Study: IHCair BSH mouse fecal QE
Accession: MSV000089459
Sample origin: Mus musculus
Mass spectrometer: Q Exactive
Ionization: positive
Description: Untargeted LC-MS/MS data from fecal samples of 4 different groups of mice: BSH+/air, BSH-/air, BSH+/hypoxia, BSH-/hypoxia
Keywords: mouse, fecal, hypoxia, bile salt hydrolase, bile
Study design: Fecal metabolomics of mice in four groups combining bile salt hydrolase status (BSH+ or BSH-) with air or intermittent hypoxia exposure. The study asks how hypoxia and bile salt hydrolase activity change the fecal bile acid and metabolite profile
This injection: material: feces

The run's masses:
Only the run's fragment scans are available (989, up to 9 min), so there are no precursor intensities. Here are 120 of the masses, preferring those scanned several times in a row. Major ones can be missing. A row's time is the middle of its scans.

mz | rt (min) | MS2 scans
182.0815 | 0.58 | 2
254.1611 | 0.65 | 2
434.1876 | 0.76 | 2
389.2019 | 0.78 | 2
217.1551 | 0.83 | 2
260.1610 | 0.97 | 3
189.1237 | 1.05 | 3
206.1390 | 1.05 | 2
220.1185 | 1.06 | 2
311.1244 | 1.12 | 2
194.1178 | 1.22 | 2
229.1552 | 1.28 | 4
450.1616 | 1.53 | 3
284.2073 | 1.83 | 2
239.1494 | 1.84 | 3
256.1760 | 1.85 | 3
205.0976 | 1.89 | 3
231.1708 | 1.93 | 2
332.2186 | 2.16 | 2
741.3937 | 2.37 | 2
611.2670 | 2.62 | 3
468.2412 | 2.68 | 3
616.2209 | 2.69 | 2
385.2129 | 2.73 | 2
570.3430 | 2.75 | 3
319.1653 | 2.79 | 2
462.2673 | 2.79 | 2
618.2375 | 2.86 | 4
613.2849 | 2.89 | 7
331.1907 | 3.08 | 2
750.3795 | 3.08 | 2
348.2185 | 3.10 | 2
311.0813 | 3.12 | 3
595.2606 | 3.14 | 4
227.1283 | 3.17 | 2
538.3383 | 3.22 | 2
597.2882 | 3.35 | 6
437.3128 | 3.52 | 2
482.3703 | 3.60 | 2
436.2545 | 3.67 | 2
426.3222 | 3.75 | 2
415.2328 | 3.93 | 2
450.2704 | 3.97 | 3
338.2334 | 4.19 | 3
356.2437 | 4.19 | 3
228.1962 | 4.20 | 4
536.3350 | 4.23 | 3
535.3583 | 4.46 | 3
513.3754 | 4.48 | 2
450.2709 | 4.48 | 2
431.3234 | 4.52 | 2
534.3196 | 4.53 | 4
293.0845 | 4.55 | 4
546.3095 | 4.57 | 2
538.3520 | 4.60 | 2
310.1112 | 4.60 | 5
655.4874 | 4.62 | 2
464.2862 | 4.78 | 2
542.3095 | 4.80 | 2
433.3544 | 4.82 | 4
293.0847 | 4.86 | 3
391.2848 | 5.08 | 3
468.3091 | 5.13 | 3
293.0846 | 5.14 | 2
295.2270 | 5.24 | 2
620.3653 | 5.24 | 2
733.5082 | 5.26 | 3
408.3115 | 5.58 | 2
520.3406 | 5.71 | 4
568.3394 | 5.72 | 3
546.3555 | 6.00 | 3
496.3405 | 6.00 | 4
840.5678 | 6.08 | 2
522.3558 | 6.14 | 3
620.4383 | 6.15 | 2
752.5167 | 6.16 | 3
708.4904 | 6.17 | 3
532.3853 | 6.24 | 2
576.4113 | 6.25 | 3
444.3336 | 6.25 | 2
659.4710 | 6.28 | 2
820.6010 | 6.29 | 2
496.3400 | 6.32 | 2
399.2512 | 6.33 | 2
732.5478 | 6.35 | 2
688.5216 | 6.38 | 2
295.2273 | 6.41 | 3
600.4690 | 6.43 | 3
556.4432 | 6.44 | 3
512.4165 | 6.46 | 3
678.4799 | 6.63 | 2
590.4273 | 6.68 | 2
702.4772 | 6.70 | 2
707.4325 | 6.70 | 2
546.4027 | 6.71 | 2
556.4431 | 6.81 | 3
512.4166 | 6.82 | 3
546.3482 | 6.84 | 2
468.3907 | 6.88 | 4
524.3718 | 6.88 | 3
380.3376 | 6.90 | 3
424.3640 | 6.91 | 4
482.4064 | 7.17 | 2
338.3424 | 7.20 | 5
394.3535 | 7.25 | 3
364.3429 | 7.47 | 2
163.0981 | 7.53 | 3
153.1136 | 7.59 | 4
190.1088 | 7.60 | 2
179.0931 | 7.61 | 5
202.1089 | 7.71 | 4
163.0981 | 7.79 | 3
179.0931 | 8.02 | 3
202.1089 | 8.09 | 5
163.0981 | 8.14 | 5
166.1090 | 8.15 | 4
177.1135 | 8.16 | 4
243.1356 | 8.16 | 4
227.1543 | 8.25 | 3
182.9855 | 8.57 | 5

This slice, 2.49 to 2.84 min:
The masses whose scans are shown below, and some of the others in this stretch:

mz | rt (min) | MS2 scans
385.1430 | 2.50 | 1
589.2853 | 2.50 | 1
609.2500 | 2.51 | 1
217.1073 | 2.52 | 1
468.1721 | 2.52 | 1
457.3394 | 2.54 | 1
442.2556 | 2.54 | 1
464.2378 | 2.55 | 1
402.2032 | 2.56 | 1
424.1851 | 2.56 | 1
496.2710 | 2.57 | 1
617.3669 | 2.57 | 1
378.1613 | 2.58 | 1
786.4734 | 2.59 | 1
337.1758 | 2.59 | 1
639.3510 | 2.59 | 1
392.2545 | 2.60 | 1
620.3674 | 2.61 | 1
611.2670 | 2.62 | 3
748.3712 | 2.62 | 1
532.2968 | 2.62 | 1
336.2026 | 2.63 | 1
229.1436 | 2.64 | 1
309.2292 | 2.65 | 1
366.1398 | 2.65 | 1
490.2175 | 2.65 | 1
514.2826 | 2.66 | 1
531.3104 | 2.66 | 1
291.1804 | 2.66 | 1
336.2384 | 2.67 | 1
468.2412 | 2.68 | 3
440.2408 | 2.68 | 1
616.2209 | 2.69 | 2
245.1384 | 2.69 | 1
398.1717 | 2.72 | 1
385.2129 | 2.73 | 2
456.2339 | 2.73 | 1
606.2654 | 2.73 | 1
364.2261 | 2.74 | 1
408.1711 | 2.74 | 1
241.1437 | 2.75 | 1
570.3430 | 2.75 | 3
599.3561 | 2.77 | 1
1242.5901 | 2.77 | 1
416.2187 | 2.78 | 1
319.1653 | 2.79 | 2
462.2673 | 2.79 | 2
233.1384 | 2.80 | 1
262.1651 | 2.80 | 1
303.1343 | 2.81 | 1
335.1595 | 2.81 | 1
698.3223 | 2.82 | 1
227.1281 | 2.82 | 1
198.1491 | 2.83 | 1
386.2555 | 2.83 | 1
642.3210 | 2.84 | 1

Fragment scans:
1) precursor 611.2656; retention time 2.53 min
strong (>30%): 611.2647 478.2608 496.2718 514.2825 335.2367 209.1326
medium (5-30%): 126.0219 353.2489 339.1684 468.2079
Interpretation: Ion C26H47N2O10S2+, likely [M+NH4]+ of C26H43NO10S2; structure open. (p = 0.78).
Ranked candidates for C26H43NO10S2 [M+NH4]+: CC(CCC(=O)NCCS(=O)(=O)O)C1CCC2C3C(O)CC4CC(OS(=O)(=O)O)CCC4(C)C3CC(=O)C12C (in silico): 0.16; CC(CCC(=O)NCCS(=O)(=O)O)C1CCC2C3C(OS(=O)(=O)O)CC4CC(O)CCC4(C)C3CC(=O)C12C (in silico): 0.03; something else: 0.81
Annotated peaks: 611.2647 C26H47N2O10S2+ precursor; 514.2825 C26H44NO7S+; 468.2079 C20H38NO7S2+; 353.2489 C24H33O2+; 126.0219 C2H8NO3S+

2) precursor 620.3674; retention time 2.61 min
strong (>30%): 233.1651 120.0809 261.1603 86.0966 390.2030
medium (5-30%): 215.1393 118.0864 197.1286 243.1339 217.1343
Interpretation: Ion C31H50N5O8+, likely [M+H]+ of C31H49N5O8; structure open. (p = 0.98).
Ranked candidates for C31H49N5O8 [M+H]+: CCC(C)C(NC(=O)C(N)Cc1ccccc1)C(=O)NC(CCC(=O)O)C(=O)NC(C(=O)NC(C(=O)O)C(C)C)C(C)CC (in silico): 0.11; CC(C)CC(NC(=O)C(N)Cc1ccccc1)C(=O)NC(CCC(=O)O)C(=O)NC(CC(C)C)C(=O)NC(C(=O)O)C(C)C (in silico): 0.03; CCC(C)C(NC(=O)C(CCC(=O)O)NC(=O)C(CC(C)C)NC(=O)C(N)Cc1ccccc1)C(=O)NC(C(=O)O)C(C)C (in silico): 0.03; something else: 0.83
Annotated peaks: 390.2030 C20H28N3O5+; 261.1603 C15H21N2O2+; 243.1339 C11H19N2O4+; 233.1651 C14H21N2O+; 217.1343 C13H17N2O+; 215.1393 C10H19N2O3+; 197.1286 C10H17N2O2+; 120.0809 C8H10N+; 118.0864 C5H12NO2+; 86.0966 C5H12N+

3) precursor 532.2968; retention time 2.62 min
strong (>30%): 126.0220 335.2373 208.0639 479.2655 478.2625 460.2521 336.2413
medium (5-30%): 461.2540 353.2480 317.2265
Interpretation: Level 3: related to the [M+H]+ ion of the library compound, CC(CCC(=O)NCCS(=O)(=O)O)C1CCC2C3C(O)CC4CC(=O)CCC4(C)C3CC(O)C12C, with +H2O (+18.0106 Da). Ion formula C26H46NO8S+. The scaffold is a hypothesis.
Annotated peaks: 478.2625 C26H40NO5S+; 460.2521 C26H38NO4S+; 353.2480 C24H33O2+; 335.2373 C24H31O+; 317.2265 C24H29+; 208.0639 C7H14NO4S+; 126.0220 C2H8NO3S+

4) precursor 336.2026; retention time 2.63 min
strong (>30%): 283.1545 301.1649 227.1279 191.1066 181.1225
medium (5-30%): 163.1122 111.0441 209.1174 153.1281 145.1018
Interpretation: Tentatively the lipid MG 12:2;O3 (C15H26O7, [M+NH4]+). (p = 0.50).
Annotated peaks: 301.1649 C15H25O6+; 283.1545 C15H23O5+; 227.1279 C12H19O4+; 209.1174 C12H17O3+; 191.1066 C12H15O2+; 181.1225 C11H17O2+; 163.1122 C11H15O+; 153.1281 C10H17O+; 145.1018 C11H13+; 111.0441 C6H7O2+

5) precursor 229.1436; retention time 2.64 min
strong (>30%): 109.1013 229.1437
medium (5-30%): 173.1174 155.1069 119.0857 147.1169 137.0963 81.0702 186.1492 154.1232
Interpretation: Ion C12H21O4+, likely [M+H]+ of C12H20O4; structure open. (p = 0.90).
Annotated peaks: 229.1437 C12H21O4+ precursor; 173.1174 C9H17O3+; 155.1069 C9H15O2+; 147.1169 C11H15+; 137.0963 C9H13O+; 119.0857 C9H11+; 109.1013 C8H13+; 81.0702 C6H9+

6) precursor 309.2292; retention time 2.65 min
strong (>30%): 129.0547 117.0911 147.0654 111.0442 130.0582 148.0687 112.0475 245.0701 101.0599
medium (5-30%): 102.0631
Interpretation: Best ion formula, uncertain: C15H33O6+. (p = 0.64).
Annotated peaks: 147.0654 C6H11O4+; 129.0547 C6H9O3+; 117.0911 C6H13O2+; 111.0442 C6H7O2+; 101.0599 C5H9O2+

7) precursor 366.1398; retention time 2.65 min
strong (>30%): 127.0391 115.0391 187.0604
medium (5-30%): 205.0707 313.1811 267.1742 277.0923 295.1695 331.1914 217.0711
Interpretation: Best ion formula, uncertain: C14H24NO10+. (p = 0.80).
Annotated peaks: 277.0923 C11H17O8+; 217.0711 C9H13O6+; 205.0707 C8H13O6+; 187.0604 C8H11O5+; 127.0391 C6H7O3+; 115.0391 C5H7O3+

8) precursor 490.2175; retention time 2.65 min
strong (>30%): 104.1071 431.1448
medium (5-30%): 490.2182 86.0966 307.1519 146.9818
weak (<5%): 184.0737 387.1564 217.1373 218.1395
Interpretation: Tentatively the lipid LPC 12:2;O2 (C20H38NO9P, [M+Na]+). (p = 0.61).
Annotated peaks: 490.2182 C20H38NNaO9P+ precursor; 431.1448 C17H29NaO9P+; 307.1519 C15H24NaO5+; 146.9818 C2H5NaO4P+; 104.1071 C5H14NO+; 86.0966 C5H12N+

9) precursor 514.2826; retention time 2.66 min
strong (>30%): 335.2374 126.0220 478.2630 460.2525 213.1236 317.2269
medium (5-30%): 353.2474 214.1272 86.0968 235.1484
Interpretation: Ion formula C26H44NO7S+; adduct and structure open. (p = 1.00).
Annotated peaks: 478.2630 C26H40NO5S+; 460.2525 C26H38NO4S+; 353.2474 C24H33O2+; 335.2374 C24H31O+; 317.2269 C24H29+; 235.1484 C18H19+; 214.1272 C11H20NOS+; 126.0220 C2H8NO3S+; 86.0968 C5H12N+

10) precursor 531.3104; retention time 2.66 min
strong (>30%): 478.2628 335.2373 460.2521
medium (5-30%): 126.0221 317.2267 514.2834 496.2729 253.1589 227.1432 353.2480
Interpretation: Ion C26H47N2O7S+, likely [M+NH4]+ of C26H43NO7S; structure open. (p = 0.98).
Ranked candidates for C26H43NO7S [M+NH4]+: 7-oxo-taurodeoxycholate, CC(CCC(=O)NCCS(=O)(=O)O)C1CCC2C3C(=O)CC4CC(O)CCC4(C)C3CC(O)C12C: 0.44; something else: 0.56
Annotated peaks: 514.2834 C26H44NO7S+; 496.2729 C26H42NO6S+; 478.2628 C26H40NO5S+; 460.2521 C26H38NO4S+; 227.1432 C16H19O+; 126.0221 C2H8NO3S+

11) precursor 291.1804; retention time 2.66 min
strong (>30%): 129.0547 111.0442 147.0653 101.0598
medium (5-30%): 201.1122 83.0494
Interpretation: Ion C14H27O6+, likely [M+H]+ of C14H26O6; structure open. (p = 0.99).
Annotated peaks: 201.1122 C10H17O4+; 147.0653 C6H11O4+; 129.0547 C6H9O3+; 111.0442 C6H7O2+; 101.0598 C5H9O2+; 83.0494 C5H7O+

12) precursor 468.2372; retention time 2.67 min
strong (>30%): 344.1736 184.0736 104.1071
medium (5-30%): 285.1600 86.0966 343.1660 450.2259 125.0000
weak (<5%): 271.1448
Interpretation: Low-mass fragments fit 104.1071 C5H14NO+, 86.0966 C5H12N+. Possible markers: 104.1071 (choline).

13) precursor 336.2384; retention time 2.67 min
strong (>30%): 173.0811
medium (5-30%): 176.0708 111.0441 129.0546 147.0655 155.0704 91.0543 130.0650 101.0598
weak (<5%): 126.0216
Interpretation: Ion C16H34NO6+, likely [M+NH4]+ of C16H30O6; structure open. (p = 0.86).
Annotated peaks: 173.0811 C8H13O4+; 155.0704 C8H11O3+; 147.0655 C6H11O4+; 129.0546 C6H9O3+; 111.0441 C6H7O2+; 101.0598 C5H9O2+; 91.0543 C7H7+

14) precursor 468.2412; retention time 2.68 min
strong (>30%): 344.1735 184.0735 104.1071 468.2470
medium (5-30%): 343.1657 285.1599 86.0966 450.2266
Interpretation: Low-mass fragments fit 104.1071 C5H14NO+, 86.0966 C5H12N+. Possible markers: 104.1071 (choline).

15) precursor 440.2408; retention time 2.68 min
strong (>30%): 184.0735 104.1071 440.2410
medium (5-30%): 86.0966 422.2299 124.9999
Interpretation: Tentatively the lipid PC 11:0 (C19H38NO8P, [M+H]+). (p = 0.95).
Annotated peaks: 440.2410 C19H39NO8P+ precursor; 422.2299 C19H37NO7P+; 184.0735 C5H15NO4P+; 124.9999 C2H6O4P+; 104.1071 C5H14NO+; 86.0966 C5H12N+

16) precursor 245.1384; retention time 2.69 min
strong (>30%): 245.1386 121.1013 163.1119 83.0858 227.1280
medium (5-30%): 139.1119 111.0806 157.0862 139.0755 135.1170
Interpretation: Ion C12H21O5+, likely [M+H]+ of C12H20O5; structure open. (p = 0.90).
Ranked candidates for C12H20O5 [M+H]+: Pandangolide 1a, CC1CCCCCC(O)C(=O)C(O)CC(=O)O1: 0.09; 6-[5-(carboxymethyl)oxolan-2-yl]hexanoic acid, O=C(O)CCCCCC1CCC(CC(=O)O)O1: 0.05; O=C(O)CCCCCCCC1OC(=O)CC1O: 0.03; something else: 0.83
Annotated peaks: 245.1386 C12H21O5+ precursor; 227.1280 C12H19O4+; 163.1119 C11H15O+; 157.0862 C8H13O3+; 139.1119 C9H15O+; 139.0755 C8H11O2+; 135.1170 C10H15+; 121.1013 C9H13+; 111.0806 C7H11O+; 83.0858 C6H11+

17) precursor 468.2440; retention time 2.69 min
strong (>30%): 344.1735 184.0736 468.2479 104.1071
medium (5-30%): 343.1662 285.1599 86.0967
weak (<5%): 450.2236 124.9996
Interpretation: Low-mass fragments fit 104.1071 C5H14NO+, 86.0967 C5H12N+. Possible markers: 104.1071 (choline).

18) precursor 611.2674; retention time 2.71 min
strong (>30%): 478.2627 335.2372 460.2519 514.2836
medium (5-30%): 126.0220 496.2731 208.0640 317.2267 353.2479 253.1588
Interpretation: Ion C26H47N2O10S2+, likely [M+NH4]+ of C26H43NO10S2; structure open. (p = 0.83).
Ranked candidates for C26H43NO10S2 [M+NH4]+: CC(CCC(=O)NCCS(=O)(=O)O)C1CCC2C3C(=O)CC4CC(OS(=O)(=O)O)CCC4(C)C3CC(O)C12C (in silico): 0.06; CC(CCC(=O)NCCS(=O)(=O)O)C1CCC2C3C(OS(=O)(=O)O)CC4CC(=O)CCC4(C)C3CC(O)C12C (in silico): 0.04; something else: 0.90
Annotated peaks: 514.2836 C26H44NO7S+; 208.0640 C7H14NO4S+; 126.0220 C2H8NO3S+

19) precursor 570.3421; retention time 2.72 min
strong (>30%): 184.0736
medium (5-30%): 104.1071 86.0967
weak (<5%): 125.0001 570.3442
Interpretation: Tentatively the lipid LPC 18:1;O3 (C26H52NO10P, [M+H]+). (p = 0.95).
Annotated peaks: 570.3442 C26H53NO10P+ precursor; 184.0736 C5H15NO4P+; 125.0001 C2H6O4P+; 104.1071 C5H14NO+; 86.0967 C5H12N+

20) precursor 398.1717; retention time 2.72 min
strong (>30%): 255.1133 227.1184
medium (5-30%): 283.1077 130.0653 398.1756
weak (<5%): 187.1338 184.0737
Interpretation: Ion C21H24N3O5+, likely [M+H]+ of C21H23N3O5; structure open. (p = 0.95).
Annotated peaks: 398.1756 C21H24N3O5+ precursor; 283.1077 C16H15N2O3+; 255.1133 C15H15N2O2+; 227.1184 C14H15N2O+; 130.0653 C9H8N+

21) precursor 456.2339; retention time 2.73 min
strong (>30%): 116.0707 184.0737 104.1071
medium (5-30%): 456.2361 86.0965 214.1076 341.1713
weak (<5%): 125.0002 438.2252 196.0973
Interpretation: Low-mass fragments fit 116.0707 C5H10NO2+, 104.1071 C5H14NO+, 86.0965 C5H12N+. Possible markers: 104.1071 (choline). Formula candidates: C21H34N3O8+, score 0.36.

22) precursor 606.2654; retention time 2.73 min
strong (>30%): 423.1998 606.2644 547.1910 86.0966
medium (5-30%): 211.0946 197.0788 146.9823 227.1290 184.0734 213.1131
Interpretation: Mass differences fit C3H9N to 547.1910. Low-mass fragments fit 86.0966 C5H12N+.

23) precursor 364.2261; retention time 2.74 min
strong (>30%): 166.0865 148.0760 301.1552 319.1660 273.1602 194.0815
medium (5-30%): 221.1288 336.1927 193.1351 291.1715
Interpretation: No annotation.

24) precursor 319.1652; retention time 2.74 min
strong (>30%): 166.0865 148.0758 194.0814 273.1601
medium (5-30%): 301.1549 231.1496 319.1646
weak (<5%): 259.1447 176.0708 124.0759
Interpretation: Ion formula C17H23N2O4+; adduct and structure open. (p = 1.00).
Annotated peaks: 319.1646 C17H23N2O4+ precursor; 301.1549 C17H21N2O3+; 273.1601 C16H21N2O2+; 259.1447 C15H19N2O2+; 231.1496 C14H19N2O+; 194.0814 C10H12NO3+; 176.0708 C10H10NO2+; 166.0865 C9H12NO2+; 148.0758 C9H10NO+

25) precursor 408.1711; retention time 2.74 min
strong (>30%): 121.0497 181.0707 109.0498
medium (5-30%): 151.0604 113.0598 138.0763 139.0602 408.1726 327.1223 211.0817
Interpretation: Low-mass fragments fit 151.0604 C5H11O5+, 121.0497 C4H9O4+, 113.0598 C6H9O2+, 109.0498 C3H9O4+.

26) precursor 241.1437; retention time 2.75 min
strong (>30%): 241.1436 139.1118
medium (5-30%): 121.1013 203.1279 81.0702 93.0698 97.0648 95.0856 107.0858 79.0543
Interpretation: Level 3: related to the [M+H-H2O]+ ion of Sebacic acid, O=C(O)CCCCCCCCC(=O)O, with +C3H4O (+56.0262 Da). Ion formula C13H21O4+. The formula is firmer than the structure.
Annotated peaks: 241.1436 C13H21O4+ precursor; 139.1118 C9H15O+; 121.1013 C9H13+; 107.0858 C8H11+; 97.0648 C6H9O+; 95.0856 C7H11+; 93.0698 C7H9+; 81.0702 C6H9+; 79.0543 C6H7+

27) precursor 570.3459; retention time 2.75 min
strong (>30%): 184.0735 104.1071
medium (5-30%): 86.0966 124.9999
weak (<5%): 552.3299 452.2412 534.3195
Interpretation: Low-mass fragments fit 104.1071 C5H14NO+, 86.0966 C5H12N+. Possible markers: 104.1071 (choline).

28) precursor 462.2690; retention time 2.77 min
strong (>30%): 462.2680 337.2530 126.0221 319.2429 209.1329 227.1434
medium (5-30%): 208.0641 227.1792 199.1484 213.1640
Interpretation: Best ion formula, uncertain: C26H40NO4S+. (p = 0.64).
Annotated peaks: 462.2680 C26H40NO4S+ precursor; 337.2530 C24H33O+; 319.2429 C24H31+; 227.1792 C17H23+; 227.1434 C16H19O+; 213.1640 C16H21+; 209.1329 C16H17+; 208.0641 C7H14NO4S+; 199.1484 C15H19+; 126.0221 C2H8NO3S+

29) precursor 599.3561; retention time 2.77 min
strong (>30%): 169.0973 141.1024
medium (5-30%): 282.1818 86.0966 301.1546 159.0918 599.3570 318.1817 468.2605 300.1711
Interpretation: [M+H]+ of C31H46N6O6; a weak lead is CCC(C)C(NC(=O)C(C)NC(=O)C1CCCN1C(=O)C(N)Cc1c[nH]c2ccccc12)C(=O)NC(CC(C)C)C(=O)O or something close to it. (p = 0.51).
Annotated peaks: 599.3570 C31H47N6O6+ precursor; 468.2605 C25H34N5O4+; 318.1817 C17H24N3O3+; 301.1546 C17H21N2O3+; 300.1711 C17H22N3O2+; 282.1818 C14H24N3O3+; 169.0973 C8H13N2O2+; 159.0918 C10H11N2+; 141.1024 C7H13N2O+; 86.0966 C5H12N+

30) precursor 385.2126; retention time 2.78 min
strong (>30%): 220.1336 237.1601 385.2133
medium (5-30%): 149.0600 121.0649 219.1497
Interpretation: Ion formula C22H29N2O4+; adduct and structure open. (p = 0.99).
Annotated peaks: 385.2133 C22H29N2O4+ precursor; 237.1601 C13H21N2O2+; 220.1336 C13H18NO2+; 219.1497 C13H19N2O+; 149.0600 C9H9O2+; 121.0649 C8H9O+

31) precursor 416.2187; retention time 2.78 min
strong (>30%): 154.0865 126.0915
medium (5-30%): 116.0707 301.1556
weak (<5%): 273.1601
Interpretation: Ion C22H30N3O5+, likely [M+H]+ of C22H29N3O5; structure open. (p = 1.00).
Annotated peaks: 301.1556 C17H21N2O3+; 273.1601 C16H21N2O2+; 154.0865 C8H12NO2+; 126.0915 C7H12NO+; 116.0707 C5H10NO2+

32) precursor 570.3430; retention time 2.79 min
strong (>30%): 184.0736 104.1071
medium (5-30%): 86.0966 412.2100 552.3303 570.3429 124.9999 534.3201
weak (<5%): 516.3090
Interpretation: Tentatively the lipid LPC 18:1;O3 (C26H52NO10P, [M+H]+). (p = 0.95).
Annotated peaks: 570.3429 C26H53NO10P+ precursor; 552.3303 C26H51NO9P+; 534.3201 C26H49NO8P+; 412.2100 C17H35NO8P+; 184.0736 C5H15NO4P+; 124.9999 C2H6O4P+; 104.1071 C5H14NO+; 86.0966 C5H12N+

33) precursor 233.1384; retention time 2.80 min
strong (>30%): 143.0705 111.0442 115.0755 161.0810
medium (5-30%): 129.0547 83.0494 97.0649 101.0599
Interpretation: Ion C11H21O5+, likely [M+H]+ of C11H20O5; structure open. (p = 1.00).
Ranked candidates for C11H20O5 [M+H]+: 6-O-(4-hydroxybutyl) 1-O-methyl hexanedioate, COC(=O)CCCCC(=O)OCCCCO: 0.26; 7-(4-hydroxybutoxy)-7-oxoheptanoic acid, O=C(O)CCCCCC(=O)OCCCCO: 0.16; neopentyl glycol adipate, CC(C)(CO)COC(=O)CCCCC(=O)O: 0.03; something else: 0.55
Annotated peaks: 161.0810 C7H13O4+; 143.0705 C7H11O3+; 129.0547 C6H9O3+; 115.0755 C6H11O2+; 111.0442 C6H7O2+; 101.0599 C5H9O2+; 97.0649 C6H9O+; 83.0494 C5H7O+

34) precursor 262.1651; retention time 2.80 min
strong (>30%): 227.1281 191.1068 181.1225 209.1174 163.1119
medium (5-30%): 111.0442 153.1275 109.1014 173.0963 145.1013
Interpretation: Ion C12H24NO5+, likely [M+NH4]+ of C12H20O5; structure open. (p = 0.99).
Annotated peaks: 227.1281 C12H19O4+; 209.1174 C12H17O3+; 191.1068 C12H15O2+; 181.1225 C11H17O2+; 173.0963 C12H13O+; 163.1119 C11H15O+; 153.1275 C10H17O+; 145.1013 C11H13+; 111.0442 C6H7O2+; 109.1014 C8H13+

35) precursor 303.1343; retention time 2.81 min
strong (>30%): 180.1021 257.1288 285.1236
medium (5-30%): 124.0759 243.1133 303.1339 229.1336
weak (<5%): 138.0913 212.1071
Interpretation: Ion formula C16H19N2O4+; adduct and structure open. (p = 0.99).
Annotated peaks: 303.1339 C16H19N2O4+ precursor; 285.1236 C16H17N2O3+; 257.1288 C15H17N2O2+; 243.1133 C14H15N2O2+; 229.1336 C14H17N2O+; 180.1021 C10H14NO2+; 138.0913 C8H12NO+; 124.0759 C7H10NO+

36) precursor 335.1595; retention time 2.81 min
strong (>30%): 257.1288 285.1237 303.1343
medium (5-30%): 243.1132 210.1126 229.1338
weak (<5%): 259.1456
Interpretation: Ion C17H23N2O5+, likely [M+H]+ of C17H22N2O5; structure open. (p = 0.92).
Annotated peaks: 303.1343 C16H19N2O4+; 285.1237 C16H17N2O3+; 257.1288 C15H17N2O2+; 243.1132 C14H15N2O2+; 229.1338 C14H17N2O+; 210.1126 C11H16NO3+

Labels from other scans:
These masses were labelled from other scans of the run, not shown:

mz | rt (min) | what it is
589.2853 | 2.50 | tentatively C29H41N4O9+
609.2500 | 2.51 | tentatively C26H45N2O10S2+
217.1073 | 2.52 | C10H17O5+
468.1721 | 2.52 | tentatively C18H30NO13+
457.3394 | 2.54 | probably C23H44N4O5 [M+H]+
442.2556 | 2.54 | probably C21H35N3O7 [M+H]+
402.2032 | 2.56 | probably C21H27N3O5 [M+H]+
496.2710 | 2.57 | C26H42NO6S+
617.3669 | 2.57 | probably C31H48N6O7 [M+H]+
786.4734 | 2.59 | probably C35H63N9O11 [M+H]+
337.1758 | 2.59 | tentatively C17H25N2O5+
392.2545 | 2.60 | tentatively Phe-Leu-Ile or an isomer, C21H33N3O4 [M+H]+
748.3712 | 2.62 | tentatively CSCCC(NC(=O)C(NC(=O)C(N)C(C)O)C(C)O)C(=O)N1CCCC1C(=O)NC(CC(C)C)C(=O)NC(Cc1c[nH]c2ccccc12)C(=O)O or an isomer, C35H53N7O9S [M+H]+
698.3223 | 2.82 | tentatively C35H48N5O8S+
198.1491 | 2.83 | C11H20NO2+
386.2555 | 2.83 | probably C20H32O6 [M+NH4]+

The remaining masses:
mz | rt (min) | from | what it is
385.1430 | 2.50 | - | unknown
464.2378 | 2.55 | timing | probably [M+Na]+ of the molecule that gives 442.2556 (C21H35N3O7)
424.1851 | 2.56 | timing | probably [M+Na]+ of the molecule that gives 402.2032 (C21H27N3O5)
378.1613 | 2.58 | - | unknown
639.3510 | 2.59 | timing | probably [M+Na]+ of the molecule that gives 617.3669 (C31H48N6O7)
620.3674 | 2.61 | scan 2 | probably C31H49N5O8 [M+H]+
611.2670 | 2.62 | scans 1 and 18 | probably C26H43NO10S2 [M+NH4]+
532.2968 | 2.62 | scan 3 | C26H46NO8S+
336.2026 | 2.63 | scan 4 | tentatively MG 12:2;O3, C15H26O7 [M+NH4]+
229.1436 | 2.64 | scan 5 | probably C12H20O4 [M+H]+
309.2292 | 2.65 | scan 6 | tentatively C15H33O6+
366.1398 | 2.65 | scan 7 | tentatively C14H24NO10+
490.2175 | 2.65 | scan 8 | tentatively LPC 12:2;O2, C20H38NO9P [M+Na]+
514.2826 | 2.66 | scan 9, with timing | probably [M+H]+ of the molecule that gives 531.3104 (C26H43NO7S)
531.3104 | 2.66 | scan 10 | probably C26H43NO7S [M+NH4]+
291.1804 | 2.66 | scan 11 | probably C14H26O6 [M+H]+
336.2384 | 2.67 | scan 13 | probably C16H30O6 [M+NH4]+
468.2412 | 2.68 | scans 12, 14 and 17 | unknown
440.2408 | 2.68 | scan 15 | tentatively PC 11:0, C19H38NO8P [M+H]+
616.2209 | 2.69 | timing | probably [M+Na]+ of the molecule that gives 611.2670 (C26H43NO10S2)
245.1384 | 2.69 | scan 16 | probably C12H20O5 [M+H]+
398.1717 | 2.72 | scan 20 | probably C21H23N3O5 [M+H]+
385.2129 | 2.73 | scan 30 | C22H29N2O4+
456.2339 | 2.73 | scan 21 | unknown
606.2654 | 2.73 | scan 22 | unknown
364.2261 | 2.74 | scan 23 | unknown
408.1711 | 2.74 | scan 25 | unknown
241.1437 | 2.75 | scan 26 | C13H21O4+
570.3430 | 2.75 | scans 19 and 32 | tentatively LPC 18:1;O3, C26H52NO10P [M+H]+
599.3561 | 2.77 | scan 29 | tentatively CCC(C)C(NC(=O)C(C)NC(=O)C1CCCN1C(=O)C(N)Cc1c[nH]c2ccccc12)C(=O)NC(CC(C)C)C(=O)O or an isomer, C31H46N6O6 [M+H]+
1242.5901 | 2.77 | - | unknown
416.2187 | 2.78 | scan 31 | probably C22H29N3O5 [M+H]+
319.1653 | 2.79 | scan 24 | C17H23N2O4+
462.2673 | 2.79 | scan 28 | tentatively C26H40NO4S+
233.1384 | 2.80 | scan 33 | probably C11H20O5 [M+H]+
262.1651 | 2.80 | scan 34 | probably C12H20O5 [M+NH4]+
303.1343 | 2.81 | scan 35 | C16H19N2O4+
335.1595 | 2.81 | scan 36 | probably C17H22N2O5 [M+H]+
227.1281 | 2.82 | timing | probably [M+H-H2O]+ of the molecule that gives 262.1651 (C12H20O5)
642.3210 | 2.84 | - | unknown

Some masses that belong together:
- At 2.54 min, 2 masses probably come from one molecule, C21H35N3O7: 442.2556 [M+H]+ and 464.2378 [M+Na]+.
- At 2.56 min, 2 masses probably come from one molecule, C21H27N3O5: 402.2032 [M+H]+ and 424.1851 [M+Na]+.
- At 2.57 min, 2 masses probably come from one molecule, C31H48N6O7: 617.3669 [M+H]+ and 639.3510 [M+Na]+.
- At 2.62 min, 2 masses probably come from one molecule, C26H43NO10S2: 611.2670 [M+NH4]+ and 616.2209 [M+Na]+.
- At 2.66 min, 2 masses probably come from one molecule, C26H43NO7S: 531.3104 [M+NH4]+ and 514.2826 [M+H]+.
- At 2.80 min, 2 masses probably come from one molecule, C12H20O5: 262.1651 [M+NH4]+ and 227.1281 [M+H-H2O]+.